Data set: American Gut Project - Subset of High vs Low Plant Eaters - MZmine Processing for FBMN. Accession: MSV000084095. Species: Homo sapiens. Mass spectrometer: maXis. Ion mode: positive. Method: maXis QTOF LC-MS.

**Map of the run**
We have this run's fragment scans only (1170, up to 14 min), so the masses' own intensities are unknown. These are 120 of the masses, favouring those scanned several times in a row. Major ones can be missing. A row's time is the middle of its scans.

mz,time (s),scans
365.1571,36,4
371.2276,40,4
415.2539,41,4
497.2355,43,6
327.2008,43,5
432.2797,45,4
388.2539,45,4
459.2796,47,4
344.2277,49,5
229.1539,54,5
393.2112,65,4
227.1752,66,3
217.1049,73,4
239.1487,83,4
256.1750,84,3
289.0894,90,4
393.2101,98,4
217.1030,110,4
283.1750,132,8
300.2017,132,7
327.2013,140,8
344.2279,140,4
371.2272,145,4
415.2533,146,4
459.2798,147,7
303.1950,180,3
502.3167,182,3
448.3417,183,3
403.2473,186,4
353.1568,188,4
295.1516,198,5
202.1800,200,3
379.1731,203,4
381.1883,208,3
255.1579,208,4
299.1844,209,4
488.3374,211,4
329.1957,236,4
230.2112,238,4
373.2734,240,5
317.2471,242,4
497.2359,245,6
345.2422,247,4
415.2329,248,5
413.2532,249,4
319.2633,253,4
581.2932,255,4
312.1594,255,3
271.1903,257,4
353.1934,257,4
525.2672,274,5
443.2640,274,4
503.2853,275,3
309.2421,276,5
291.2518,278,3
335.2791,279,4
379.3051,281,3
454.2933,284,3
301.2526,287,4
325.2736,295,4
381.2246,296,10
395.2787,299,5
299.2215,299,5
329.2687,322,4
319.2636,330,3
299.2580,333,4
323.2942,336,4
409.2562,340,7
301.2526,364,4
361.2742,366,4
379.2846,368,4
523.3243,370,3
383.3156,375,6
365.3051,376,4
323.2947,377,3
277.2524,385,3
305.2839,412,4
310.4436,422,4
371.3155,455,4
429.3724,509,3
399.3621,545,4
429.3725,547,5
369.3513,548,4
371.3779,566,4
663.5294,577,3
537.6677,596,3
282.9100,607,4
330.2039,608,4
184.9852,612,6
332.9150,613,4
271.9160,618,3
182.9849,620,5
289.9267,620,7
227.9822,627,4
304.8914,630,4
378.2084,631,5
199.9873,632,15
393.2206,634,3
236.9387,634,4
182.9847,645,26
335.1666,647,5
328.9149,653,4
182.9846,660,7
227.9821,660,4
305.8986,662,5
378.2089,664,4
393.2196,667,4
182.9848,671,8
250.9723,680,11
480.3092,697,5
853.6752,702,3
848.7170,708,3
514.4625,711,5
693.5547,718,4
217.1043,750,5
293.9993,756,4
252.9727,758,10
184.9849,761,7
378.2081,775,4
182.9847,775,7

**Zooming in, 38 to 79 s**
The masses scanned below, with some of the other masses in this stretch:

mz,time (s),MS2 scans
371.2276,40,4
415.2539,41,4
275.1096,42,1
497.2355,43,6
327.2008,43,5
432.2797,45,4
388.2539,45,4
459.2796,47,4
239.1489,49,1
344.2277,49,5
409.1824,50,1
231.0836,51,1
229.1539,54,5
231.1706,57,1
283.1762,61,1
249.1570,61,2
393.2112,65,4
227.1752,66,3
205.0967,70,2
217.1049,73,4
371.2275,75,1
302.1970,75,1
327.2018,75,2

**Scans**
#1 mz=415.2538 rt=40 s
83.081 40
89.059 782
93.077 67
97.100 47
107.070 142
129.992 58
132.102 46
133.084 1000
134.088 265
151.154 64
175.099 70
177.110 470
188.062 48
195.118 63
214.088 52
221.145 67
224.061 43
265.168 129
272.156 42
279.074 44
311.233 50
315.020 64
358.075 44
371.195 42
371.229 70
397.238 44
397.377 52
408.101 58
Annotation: Ion formula C18H39O10+; adduct and structure open. This scan alone may not settle the call. Much of the strong signal is not assigned to this ion.

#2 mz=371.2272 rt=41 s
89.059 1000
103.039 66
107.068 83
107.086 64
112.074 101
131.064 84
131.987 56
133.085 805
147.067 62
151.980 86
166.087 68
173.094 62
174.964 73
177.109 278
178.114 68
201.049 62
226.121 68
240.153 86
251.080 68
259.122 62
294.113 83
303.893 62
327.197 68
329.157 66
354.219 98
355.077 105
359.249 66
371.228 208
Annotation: Best ion formula, uncertain: C16H35O9+.
Peaks:
89.059 = C4H9O2+
103.039 = C4H7O3+
133.085 = C6H13O3+
371.228 = precursor

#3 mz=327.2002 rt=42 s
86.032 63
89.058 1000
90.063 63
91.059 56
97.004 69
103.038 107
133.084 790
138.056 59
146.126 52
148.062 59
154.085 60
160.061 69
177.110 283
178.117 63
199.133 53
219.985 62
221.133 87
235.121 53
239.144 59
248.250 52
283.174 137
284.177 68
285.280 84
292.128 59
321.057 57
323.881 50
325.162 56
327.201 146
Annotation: Best ion formula, uncertain: C14H31O8+. Much of the strong signal is not assigned to this ion.

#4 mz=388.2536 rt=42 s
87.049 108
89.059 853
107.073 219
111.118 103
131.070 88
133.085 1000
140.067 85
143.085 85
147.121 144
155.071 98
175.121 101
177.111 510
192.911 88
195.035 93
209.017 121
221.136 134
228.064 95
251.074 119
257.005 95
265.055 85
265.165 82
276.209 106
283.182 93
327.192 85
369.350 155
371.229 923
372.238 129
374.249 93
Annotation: Best ion formula, uncertain: C16H38NO9+.
Peaks:
89.059 = C4H9O2+
131.070 = C6H11O3+
133.085 = C6H13O3+
143.085 = C11H11+
177.111 = C8H17O4+

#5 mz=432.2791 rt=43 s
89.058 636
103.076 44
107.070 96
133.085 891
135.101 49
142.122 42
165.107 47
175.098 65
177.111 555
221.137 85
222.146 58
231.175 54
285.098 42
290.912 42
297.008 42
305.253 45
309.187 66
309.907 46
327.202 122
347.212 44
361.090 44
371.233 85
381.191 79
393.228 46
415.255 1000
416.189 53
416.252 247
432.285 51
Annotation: Best ion formula, uncertain: C18H42NO10+. This scan alone may not settle the call.

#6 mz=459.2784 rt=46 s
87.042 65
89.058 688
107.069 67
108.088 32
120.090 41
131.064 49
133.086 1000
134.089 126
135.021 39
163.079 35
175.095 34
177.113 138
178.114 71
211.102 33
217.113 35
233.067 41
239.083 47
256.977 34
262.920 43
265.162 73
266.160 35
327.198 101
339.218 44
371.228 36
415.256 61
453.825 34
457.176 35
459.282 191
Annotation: Likely decaethylene glycol, OCCOCCOCCOCCOCCOCCOCCOCCOCCOCCO (C20H42O11, [M+H]+). Class: Organooxygen compounds.
Peaks:
107.069 = C4H11O3+ (piece *OCCOCCO)
133.086 = C6H13O3+ (piece *CCOCCOCCO)
265.162 = C12H25O6+ (piece *CCOCCOCCOCCOCCOCCO)
327.198 = C14H31O8+ (piece *OCCOCCOCCOCCOCCOCCOCCO)
459.282 = precursor
Chance of each structure for C20H42O11 [M+H]+:
decaethylene glycol, OCCOCCOCCOCCOCCOCCOCCOCCOCCOCCO, p=0.82
something else, p=0.18

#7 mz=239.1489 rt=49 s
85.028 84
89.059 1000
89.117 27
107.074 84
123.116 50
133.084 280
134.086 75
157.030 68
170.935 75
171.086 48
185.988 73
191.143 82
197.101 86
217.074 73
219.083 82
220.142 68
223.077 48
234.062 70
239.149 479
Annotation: [M+H]+ of C10H22O6; best candidate, uncertain: pentaethylene glycol, OCCOCCOCCOCCOCCO.
Peaks:
85.028 = C4H5O2+
89.059 = C4H9O2+
123.116 = C9H15+
197.101 = C7H17O6+ (C3H6 lost)
239.149 = precursor
Chance of each structure for C10H22O6 [M+H]+:
pentaethylene glycol, OCCOCCOCCOCCOCCO, p=0.68
2-[2-[1-[2-(2-hydroxyethoxy)ethoxy]ethoxy]ethoxy]ethanol, CC(OCCOCCO)OCCOCCO, p=0.11
4-[2-[2-(2-hydroxyethoxy)ethoxy]ethoxy]butane-1,3-diol, OCCOCCOCCOCC(O)CCO, p=0.03
something else, p=0.18

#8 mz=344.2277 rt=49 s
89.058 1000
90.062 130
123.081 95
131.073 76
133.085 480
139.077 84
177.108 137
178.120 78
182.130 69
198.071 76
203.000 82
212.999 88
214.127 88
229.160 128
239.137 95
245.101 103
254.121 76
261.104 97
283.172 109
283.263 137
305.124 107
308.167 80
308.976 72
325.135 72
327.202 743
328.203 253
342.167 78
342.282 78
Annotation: [M+NH4]+ of C14H30O8: heptaethylene glycol, OCCOCCOCCOCCOCCOCCOCCO.

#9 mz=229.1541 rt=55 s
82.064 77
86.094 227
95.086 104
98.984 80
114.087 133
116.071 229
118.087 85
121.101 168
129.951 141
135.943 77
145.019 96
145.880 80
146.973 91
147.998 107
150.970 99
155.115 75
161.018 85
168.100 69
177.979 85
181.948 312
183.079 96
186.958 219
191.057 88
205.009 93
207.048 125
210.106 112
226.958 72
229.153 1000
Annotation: Best ion formula, uncertain: C11H21N2O3+. This spectrum alone may not be enough to confirm it.

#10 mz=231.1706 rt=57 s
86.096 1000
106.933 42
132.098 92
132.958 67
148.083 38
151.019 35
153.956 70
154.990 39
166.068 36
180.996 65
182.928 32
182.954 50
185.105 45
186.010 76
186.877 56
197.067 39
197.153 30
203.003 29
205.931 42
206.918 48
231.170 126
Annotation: Best ion formula, uncertain: C11H23N2O3+. Class: Carboxylic acids and derivatives.
Peaks:
86.096 = C5H12N+
231.170 = precursor
Chance of each structure for C11H22N2O3 [M+H]+:
Leucylvaline, CC(C)CC(N)C(=O)NC(C(=O)O)C(C)C, p=0.12
something else, p=0.88

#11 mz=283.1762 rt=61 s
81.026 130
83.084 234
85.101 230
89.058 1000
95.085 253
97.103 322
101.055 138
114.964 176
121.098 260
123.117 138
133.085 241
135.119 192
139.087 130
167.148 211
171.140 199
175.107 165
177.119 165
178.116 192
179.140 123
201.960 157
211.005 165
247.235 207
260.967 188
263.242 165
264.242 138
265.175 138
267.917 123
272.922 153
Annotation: Ion formula C12H27O7+; adduct and structure open. This scan alone may not settle the call. Much of the strong signal is not assigned to this ion.

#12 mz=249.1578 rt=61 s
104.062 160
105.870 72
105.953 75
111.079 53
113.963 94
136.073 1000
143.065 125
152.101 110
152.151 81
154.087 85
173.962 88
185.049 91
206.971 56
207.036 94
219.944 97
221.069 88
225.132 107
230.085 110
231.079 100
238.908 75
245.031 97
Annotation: Best ion formula, uncertain: C12H22N2NaO2+. This ion alone may not settle the call.
Peaks:
104.062 = C8H8+•
111.079 = C7H11O+
136.073 = C6H11NNaO+

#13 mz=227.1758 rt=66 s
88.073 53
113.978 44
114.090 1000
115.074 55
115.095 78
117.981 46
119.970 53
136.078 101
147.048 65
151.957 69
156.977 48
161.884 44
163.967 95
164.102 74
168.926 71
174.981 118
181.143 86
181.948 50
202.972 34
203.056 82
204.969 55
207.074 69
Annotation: Best ion formula, uncertain: C12H23N2O2+. This scan alone may not settle the call. Much of the strong signal is not assigned to this ion.

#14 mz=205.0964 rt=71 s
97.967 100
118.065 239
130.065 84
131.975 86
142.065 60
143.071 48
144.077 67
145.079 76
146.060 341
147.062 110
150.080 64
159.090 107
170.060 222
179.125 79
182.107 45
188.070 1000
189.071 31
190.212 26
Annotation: Likely formula C11H12N2O2 ([M+H]+, ion C11H13N2O2+). This scan alone may not settle the call.
Peaks:
118.065 = C8H8N+ (C3H5NO2 lost)
130.065 = C9H8N+ (C2H5NO2 lost)
142.065 = C10H8N+ (CH5NO2 lost)
146.060 = C9H8NO+ (C2H5NO lost)
170.060 = C11H8NO+ (H2O + NH3 lost)
188.070 = C11H10NO2+ (NH3 lost)
Chance of each structure for C11H12N2O2 [M+H]+:
2-(1H-indol-3-ylmethylamino)acetic acid, O=C(O)CNCc1c[nH]c2ccccc12, p=0.15
Tryptophan, NC(Cc1c[nH]c2ccccc12)C(=O)O, p=0.09
something else, p=0.76

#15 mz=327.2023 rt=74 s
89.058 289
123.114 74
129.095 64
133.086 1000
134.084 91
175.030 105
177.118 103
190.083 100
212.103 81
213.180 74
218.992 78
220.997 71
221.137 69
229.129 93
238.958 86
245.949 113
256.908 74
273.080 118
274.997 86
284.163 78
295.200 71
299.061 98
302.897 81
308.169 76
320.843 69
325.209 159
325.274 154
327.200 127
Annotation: Best ion formula, uncertain: C14H31O8+. This scan alone may not settle the call. Much of the strong signal is not assigned to this ion.

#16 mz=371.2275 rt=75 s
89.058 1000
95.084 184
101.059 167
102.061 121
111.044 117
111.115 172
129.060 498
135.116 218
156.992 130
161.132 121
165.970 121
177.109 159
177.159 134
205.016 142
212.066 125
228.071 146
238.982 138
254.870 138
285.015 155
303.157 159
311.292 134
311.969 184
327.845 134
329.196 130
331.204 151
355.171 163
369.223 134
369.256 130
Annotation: Ion formula C16H35O9+; adduct and structure open. This scan alone may not settle the call. Much of the strong signal is not assigned to this ion.

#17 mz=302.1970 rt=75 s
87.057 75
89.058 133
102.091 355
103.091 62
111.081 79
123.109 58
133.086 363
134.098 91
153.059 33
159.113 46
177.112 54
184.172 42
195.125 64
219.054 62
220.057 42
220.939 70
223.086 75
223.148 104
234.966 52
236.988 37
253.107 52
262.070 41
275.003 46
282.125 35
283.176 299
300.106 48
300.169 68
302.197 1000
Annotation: Small ions: 133.086 C6H13O3+, 111.081 C7H11O+. Commonly read as 133.086 (polyethylene glycol unit), though other structures fit. Ranked ion formulas (unconfirmed): C15H28NO5+ 0.21. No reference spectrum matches.

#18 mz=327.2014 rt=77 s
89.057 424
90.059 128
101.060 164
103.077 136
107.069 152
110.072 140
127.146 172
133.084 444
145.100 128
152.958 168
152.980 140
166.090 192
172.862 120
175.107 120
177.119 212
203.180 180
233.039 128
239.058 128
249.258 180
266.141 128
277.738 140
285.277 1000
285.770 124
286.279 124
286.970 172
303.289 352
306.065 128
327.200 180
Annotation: Best ion formula, uncertain: C14H31O8+. Much of the strong signal is not assigned to this ion.

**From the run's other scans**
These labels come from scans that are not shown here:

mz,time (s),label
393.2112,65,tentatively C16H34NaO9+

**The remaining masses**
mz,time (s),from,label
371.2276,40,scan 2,"tentatively C16H35O9+, in a PEG-type series, so probably a contaminant"
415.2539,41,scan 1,"probably C18H39O10+ (the spectrum may be mixed), in a PEG-type series, so probably a contaminant"
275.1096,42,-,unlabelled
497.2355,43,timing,"probably [M+K]+ of the molecule that gives 459.2796 (likely decaethylene glycol), usually a lab contaminant"
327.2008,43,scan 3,"tentatively C14H31O8+ (the spectrum may be mixed), in a PEG-type series, so probably a contaminant"
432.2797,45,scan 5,tentatively C18H42NO10+
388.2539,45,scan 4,tentatively C16H38NO9+
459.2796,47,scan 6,"likely decaethylene glycol, C20H42O11 [M+H]+, usually a lab contaminant"
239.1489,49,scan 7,"tentatively pentaethylene glycol, C10H22O6 [M+H]+, usually a lab contaminant"
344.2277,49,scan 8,"likely heptaethylene glycol, C14H30O8 [M+NH4]+, usually a lab contaminant"
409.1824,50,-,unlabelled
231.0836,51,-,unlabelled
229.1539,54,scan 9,tentatively C11H21N2O3+
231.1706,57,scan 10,tentatively C11H23N2O3+
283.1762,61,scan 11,"probably C12H27O7+ (the spectrum may be mixed), in a PEG-type series, so probably a contaminant"
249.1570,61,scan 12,tentatively C12H22N2NaO2+
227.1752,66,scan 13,tentatively C12H23N2O2+ (the spectrum may be mixed)
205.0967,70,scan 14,probably C11H12N2O2 [M+H]+
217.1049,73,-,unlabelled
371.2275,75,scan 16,"probably C16H35O9+ (the spectrum may be mixed), in a PEG-type series, so probably a contaminant"
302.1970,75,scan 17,unlabelled
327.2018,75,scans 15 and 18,"tentatively C14H31O8+ (the spectrum may be mixed), in a PEG-type series, so probably a contaminant"

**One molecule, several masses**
- At 47 s, 2 masses probably come from one molecule, likely decaethylene glycol (C20H42O11), usually a lab contaminant: 459.2796 [M+H]+ and 497.2355 [M+K]+.